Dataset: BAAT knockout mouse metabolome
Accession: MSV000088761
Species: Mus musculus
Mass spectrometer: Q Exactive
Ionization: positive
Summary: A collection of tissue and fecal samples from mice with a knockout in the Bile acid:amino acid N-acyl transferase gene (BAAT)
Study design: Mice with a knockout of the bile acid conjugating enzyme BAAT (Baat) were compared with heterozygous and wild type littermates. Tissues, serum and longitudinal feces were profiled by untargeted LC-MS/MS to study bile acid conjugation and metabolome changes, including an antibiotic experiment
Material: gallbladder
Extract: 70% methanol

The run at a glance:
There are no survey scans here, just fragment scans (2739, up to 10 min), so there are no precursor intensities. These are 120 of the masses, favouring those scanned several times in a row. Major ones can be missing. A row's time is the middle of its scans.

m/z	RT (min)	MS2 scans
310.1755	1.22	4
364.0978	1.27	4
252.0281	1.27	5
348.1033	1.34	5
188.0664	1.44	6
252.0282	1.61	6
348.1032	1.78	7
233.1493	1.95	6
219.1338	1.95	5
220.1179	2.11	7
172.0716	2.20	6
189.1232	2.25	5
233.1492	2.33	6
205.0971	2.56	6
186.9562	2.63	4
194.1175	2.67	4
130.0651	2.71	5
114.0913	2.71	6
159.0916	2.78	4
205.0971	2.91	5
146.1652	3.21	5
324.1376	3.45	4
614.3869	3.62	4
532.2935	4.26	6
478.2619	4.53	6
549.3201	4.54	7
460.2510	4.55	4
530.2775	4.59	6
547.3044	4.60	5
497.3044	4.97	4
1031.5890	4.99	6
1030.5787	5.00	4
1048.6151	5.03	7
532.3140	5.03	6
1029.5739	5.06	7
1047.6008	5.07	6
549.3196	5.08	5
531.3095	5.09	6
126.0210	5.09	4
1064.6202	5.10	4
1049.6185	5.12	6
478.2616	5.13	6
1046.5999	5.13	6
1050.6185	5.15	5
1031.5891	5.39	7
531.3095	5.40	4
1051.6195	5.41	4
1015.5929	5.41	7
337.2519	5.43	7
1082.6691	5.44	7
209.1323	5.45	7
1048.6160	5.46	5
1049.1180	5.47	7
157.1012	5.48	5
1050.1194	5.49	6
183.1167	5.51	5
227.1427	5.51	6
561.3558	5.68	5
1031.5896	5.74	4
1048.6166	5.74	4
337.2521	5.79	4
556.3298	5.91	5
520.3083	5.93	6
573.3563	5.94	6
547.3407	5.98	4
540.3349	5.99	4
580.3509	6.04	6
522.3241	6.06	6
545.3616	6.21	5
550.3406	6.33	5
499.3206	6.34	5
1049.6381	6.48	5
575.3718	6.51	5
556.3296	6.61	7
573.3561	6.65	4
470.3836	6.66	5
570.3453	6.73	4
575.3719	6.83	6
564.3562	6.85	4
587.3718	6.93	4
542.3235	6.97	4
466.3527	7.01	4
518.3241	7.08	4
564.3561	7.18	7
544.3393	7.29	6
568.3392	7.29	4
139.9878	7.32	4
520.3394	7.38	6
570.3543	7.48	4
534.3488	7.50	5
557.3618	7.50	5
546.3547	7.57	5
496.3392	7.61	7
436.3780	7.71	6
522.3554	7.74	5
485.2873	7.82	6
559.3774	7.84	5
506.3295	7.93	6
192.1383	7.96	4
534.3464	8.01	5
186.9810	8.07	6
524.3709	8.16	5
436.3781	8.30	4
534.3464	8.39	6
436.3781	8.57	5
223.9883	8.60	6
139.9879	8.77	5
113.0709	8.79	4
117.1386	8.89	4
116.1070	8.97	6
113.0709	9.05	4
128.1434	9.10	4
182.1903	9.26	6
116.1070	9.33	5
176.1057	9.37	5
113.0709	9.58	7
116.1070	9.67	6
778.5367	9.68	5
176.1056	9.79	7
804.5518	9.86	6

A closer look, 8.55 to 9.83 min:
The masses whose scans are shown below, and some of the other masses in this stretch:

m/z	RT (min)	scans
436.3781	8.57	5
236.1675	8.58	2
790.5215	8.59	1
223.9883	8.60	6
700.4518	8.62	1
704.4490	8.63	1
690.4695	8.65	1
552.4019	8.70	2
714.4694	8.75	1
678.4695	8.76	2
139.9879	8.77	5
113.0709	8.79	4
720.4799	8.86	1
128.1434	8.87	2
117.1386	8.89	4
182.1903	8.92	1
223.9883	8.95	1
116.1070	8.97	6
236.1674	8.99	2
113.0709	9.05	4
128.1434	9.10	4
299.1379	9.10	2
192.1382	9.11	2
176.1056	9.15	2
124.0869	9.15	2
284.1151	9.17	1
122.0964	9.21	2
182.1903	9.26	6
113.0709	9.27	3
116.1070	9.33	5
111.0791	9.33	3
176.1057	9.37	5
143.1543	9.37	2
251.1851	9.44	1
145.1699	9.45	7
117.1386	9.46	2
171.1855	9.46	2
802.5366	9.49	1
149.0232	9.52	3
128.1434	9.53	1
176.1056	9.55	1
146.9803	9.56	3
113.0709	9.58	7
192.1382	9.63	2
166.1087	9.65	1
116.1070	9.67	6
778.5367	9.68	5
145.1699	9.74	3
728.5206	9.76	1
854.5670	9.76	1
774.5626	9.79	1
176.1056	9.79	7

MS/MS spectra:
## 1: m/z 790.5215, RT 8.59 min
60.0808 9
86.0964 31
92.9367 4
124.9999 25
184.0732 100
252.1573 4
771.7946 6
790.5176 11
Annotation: Tentative composition C41H77NO11P+.
Annotated peaks:
m/z 60.0808 C3H10N+
m/z 86.0964 C5H12N+
m/z 124.9999 C2H6O4P+
m/z 184.0732 C5H15NO4P+
m/z 790.5176 C41H77NO11P+ precursor

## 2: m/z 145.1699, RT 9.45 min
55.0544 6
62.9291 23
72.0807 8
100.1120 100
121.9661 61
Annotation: Tentative composition C8H21N2+. Class: Organonitrogen compounds.
Annotated peaks:
m/z 55.0544 C4H7+
m/z 72.0807 C4H10N+ (C4H11N lost)
m/z 100.1120 C6H14N+ (C2H7N lost)
Structure candidates for C8H20N2 [M+H]+, most likely first:
1-N,1-N,3-N,3-N-tetramethylbutane-1,3-diamine, CC(CCN(C)C)N(C)C: 0.10
N',N'-dimethylhexane-1,6-diamine, CN(C)CCCCCCN: 0.07
N,N'-diethylbutane-1,4-diamine, CCNCCCCNCC: 0.04
none of these: 0.79

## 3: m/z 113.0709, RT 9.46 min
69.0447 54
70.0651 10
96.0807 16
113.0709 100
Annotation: [M+H]+ of C5H8N2O, probably OCCn1ccnc1.
Annotated peaks:
m/z 69.0447 C3H5N2+ (C2H4O lost)
m/z 70.0651 C4H8N+ (HNCO lost)
m/z 113.0709 C5H9N2O+ precursor
Structure candidates for C5H8N2O [M+H]+, most likely first:
OCCn1ccnc1: 0.75
none of these: 0.25

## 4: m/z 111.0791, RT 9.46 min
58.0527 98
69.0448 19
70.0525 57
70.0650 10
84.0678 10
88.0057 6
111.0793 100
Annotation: Fragments with one fitting formula: 70.0650 C4H8N+, 69.0448 C3H5N2+. No formula scored well. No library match.

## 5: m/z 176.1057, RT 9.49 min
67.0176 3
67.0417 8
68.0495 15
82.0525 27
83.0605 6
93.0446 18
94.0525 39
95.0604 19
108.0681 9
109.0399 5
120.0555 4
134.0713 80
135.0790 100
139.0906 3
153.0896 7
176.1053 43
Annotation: Fragments with one fitting formula: 134.0713 C7H8N3+, 68.0495 C4H6N+. No formula scored well. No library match.

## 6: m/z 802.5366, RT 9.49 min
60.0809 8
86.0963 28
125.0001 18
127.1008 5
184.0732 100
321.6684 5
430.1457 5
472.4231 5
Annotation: PC 38:8, C46H76NO8P, [M+H]+; phosphatidylcholine by its class-specific fragments. Only the total of carbons and double bonds is known.
Annotated peaks:
m/z 60.0809 C3H10N+
m/z 86.0963 C5H12N+
m/z 125.0001 C2H6O4P+
m/z 184.0732 C5H15NO4P+

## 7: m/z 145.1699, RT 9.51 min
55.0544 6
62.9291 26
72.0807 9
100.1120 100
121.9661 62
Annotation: Likely formula C8H20N2 ([M+H]+, ion C8H21N2+). Class: Organonitrogen compounds.
Annotated peaks:
m/z 55.0544 C4H7+
m/z 72.0807 C4H10N+ (C4H11N lost)
m/z 100.1120 C6H14N+ (C2H7N lost)
Structure candidates for C8H20N2 [M+H]+, most likely first:
1-N,1-N,3-N,3-N-tetramethylbutane-1,3-diamine, CC(CCN(C)C)N(C)C: 0.10
N',N'-dimethylhexane-1,6-diamine, CN(C)CCCCCCN: 0.07
N,N'-diethylbutane-1,4-diamine, CCNCCCCNCC: 0.04
none of these: 0.79

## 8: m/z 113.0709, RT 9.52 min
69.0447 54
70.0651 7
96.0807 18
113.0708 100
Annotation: [M+H]+ of C5H8N2O, probably OCCn1ccnc1. Class: Azoles.
Annotated peaks:
m/z 69.0447 C3H5N2+ (C2H4O lost)
m/z 70.0651 C4H8N+ (HNCO lost)
m/z 113.0708 C5H9N2O+ precursor
Structure candidates for C5H8N2O [M+H]+, most likely first:
OCCn1ccnc1: 0.75
none of these: 0.25

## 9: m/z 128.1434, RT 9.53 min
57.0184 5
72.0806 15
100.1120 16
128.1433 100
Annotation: Likely formula C8H17N ([M+H]+, ion C8H18N+).
Annotated peaks:
m/z 72.0806 C4H10N+ (C4H8 lost)
m/z 100.1120 C6H14N+ (C2H4 lost)
m/z 128.1433 C8H18N+ precursor

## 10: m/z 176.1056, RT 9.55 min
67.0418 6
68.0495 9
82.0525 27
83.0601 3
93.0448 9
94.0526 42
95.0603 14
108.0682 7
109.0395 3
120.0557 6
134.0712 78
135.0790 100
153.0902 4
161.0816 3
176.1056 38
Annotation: Fragments with one fitting formula: 134.0712 C7H8N3+, 120.0557 C6H6N3+, 68.0495 C4H6N+. No formula scored well. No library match.

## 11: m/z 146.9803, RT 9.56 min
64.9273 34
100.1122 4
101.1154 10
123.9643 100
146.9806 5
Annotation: Likely inorganic or metal-containing ion.

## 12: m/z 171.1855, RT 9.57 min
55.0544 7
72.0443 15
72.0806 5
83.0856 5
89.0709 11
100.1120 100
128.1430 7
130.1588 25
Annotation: Likely formula C10H22N2 ([M+H]+, ion C10H23N2+).
Annotated peaks:
m/z 55.0544 C4H7+
m/z 72.0806 C4H10N+ (C6H13N lost)
m/z 83.0856 C6H11+ (C4H12N2 lost)
m/z 100.1120 C6H14N+ (C4H9N lost)
m/z 128.1430 C8H18N+ (C2H5N lost)
m/z 130.1588 C8H20N+ (C2H3N lost)

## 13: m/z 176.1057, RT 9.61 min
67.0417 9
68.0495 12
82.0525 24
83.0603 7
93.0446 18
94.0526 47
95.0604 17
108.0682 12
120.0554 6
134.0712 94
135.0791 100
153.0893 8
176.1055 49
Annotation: Fragments with one fitting formula: 134.0712 C7H8N3+, 120.0554 C6H6N3+, 68.0495 C4H6N+. No formula scored well. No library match.

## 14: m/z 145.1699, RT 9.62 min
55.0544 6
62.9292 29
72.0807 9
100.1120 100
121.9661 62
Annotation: Likely formula C8H20N2 ([M+H]+, ion C8H21N2+).
Annotated peaks:
m/z 55.0544 C4H7+
m/z 72.0807 C4H10N+ (C4H11N lost)
m/z 100.1120 C6H14N+ (C2H7N lost)
Structure candidates for C8H20N2 [M+H]+, most likely first:
1-N,1-N,3-N,3-N-tetramethylbutane-1,3-diamine, CC(CCN(C)C)N(C)C: 0.10
N',N'-dimethylhexane-1,6-diamine, CN(C)CCCCCCN: 0.07
N,N'-diethylbutane-1,4-diamine, CCNCCCCNCC: 0.04
none of these: 0.79

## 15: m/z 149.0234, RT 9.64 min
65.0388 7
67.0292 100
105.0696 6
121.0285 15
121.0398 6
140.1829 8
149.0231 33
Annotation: Tentative composition C8H5O3+. Some main peaks are unassigned, so the spectrum may be mixed.

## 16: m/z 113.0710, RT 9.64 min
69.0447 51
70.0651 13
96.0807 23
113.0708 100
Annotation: [M+H]+ of C5H8N2O, probably OCCn1ccnc1. Class: Azoles.
Annotated peaks:
m/z 69.0447 C3H5N2+ (C2H4O lost)
m/z 70.0651 C4H8N+ (HNCO lost)
m/z 113.0708 C5H9N2O+ precursor
Structure candidates for C5H8N2O [M+H]+, most likely first:
OCCn1ccnc1: 0.75
none of these: 0.25

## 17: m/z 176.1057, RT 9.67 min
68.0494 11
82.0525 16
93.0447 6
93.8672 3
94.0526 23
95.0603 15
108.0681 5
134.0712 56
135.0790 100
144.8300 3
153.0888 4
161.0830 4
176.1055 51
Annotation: Fragments with one fitting formula: 134.0712 C7H8N3+, 68.0494 C4H6N+. No formula scored well. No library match.

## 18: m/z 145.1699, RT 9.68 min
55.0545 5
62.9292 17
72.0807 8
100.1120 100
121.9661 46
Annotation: Tentative composition C8H21N2+. Class: Organonitrogen compounds.
Annotated peaks:
m/z 55.0545 C4H7+
m/z 72.0807 C4H10N+ (C4H11N lost)
m/z 100.1120 C6H14N+ (C2H7N lost)
Structure candidates for C8H20N2 [M+H]+, most likely first:
1-N,1-N,3-N,3-N-tetramethylbutane-1,3-diamine, CC(CCN(C)C)N(C)C: 0.10
N',N'-dimethylhexane-1,6-diamine, CN(C)CCCCCCN: 0.07
N,N'-diethylbutane-1,4-diamine, CCNCCCCNCC: 0.04
none of these: 0.79

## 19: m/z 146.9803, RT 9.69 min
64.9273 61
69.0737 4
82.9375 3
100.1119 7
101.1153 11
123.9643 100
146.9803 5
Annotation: Likely inorganic or metal-containing ion.

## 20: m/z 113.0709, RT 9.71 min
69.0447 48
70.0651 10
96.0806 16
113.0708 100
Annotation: [M+H]+ of C5H8N2O, probably OCCn1ccnc1.
Annotated peaks:
m/z 69.0447 C3H5N2+ (C2H4O lost)
m/z 70.0651 C4H8N+ (HNCO lost)
m/z 113.0708 C5H9N2O+ precursor
Structure candidates for C5H8N2O [M+H]+, most likely first:
OCCn1ccnc1: 0.75
none of these: 0.25

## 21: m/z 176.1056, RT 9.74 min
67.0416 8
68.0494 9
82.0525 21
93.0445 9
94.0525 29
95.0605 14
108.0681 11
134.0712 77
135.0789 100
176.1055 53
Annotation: Fragments with one fitting formula: 134.0712 C7H8N3+, 68.0494 C4H6N+. No formula scored well. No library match.

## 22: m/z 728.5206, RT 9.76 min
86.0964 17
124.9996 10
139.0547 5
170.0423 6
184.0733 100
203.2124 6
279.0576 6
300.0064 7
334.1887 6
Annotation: Level 3: PC 32:3 | C40H74NO8P | [M+H]+. Sum composition; the individual chains are not resolved.
Annotated peaks:
m/z 86.0964 C5H12N+
m/z 124.9996 C2H6O4P+
m/z 139.0547 C11H7+
m/z 184.0733 C5H15NO4P+

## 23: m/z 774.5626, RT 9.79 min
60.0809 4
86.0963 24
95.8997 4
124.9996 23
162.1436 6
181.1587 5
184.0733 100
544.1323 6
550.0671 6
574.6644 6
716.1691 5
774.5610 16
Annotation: Likely formula C42H80NO9P ([M+H]+, ion C42H81NO9P+). Class: Glycerophospholipids.
Annotated peaks:
m/z 60.0809 C3H10N+
m/z 86.0963 C5H12N+
m/z 124.9996 C2H6O4P+
m/z 181.1587 C12H21O+
m/z 184.0733 C5H15NO4P+
m/z 774.5610 C42H81NO9P+ precursor

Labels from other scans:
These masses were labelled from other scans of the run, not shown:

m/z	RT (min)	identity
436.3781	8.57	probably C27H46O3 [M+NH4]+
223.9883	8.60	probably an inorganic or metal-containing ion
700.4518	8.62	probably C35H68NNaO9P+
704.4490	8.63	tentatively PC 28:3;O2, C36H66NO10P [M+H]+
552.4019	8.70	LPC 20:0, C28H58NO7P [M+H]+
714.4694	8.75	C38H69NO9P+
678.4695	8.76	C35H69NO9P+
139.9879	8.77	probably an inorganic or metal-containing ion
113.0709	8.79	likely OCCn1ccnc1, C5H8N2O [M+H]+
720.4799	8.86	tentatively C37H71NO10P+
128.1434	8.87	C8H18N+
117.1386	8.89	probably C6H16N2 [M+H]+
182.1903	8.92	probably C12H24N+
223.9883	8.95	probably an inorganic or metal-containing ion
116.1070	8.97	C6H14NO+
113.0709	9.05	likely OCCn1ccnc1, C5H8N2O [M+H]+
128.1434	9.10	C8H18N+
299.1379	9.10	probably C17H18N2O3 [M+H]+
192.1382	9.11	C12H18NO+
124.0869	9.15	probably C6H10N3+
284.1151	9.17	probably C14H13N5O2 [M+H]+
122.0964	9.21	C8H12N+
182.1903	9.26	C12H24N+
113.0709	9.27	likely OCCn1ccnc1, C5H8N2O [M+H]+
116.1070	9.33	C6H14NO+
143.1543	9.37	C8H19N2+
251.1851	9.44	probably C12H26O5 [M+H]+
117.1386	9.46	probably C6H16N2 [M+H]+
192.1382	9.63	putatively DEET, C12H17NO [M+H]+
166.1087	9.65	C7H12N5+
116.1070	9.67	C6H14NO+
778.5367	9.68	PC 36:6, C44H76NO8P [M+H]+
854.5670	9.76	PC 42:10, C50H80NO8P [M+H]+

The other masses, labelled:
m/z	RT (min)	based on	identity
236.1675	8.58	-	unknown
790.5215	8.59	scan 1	tentatively C41H77NO11P+
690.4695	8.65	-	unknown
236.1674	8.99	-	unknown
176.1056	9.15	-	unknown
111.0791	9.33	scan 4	unknown
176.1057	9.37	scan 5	unknown
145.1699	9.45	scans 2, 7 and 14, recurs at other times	probably C8H20N2 [M+H]+ (perhaps background, or a peak's tail)
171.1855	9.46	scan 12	probably C10H22N2 [M+H]+
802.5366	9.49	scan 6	PC 38:8, C46H76NO8P [M+H]+
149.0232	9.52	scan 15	tentatively C8H5O3+ (the spectrum may be mixed)
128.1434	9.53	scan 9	probably C8H17N [M+H]+
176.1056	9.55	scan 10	unknown
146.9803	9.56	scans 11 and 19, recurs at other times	probably an inorganic or metal-containing ion (perhaps background, or a peak's tail)
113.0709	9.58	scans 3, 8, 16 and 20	likely OCCn1ccnc1, C5H8N2O [M+H]+
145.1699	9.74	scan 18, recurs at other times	tentatively C8H21N2+ (perhaps background, or a peak's tail)
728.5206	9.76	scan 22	PC 32:3, C40H74NO8P [M+H]+
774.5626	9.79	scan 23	probably C42H80NO9P [M+H]+
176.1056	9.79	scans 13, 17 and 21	unknown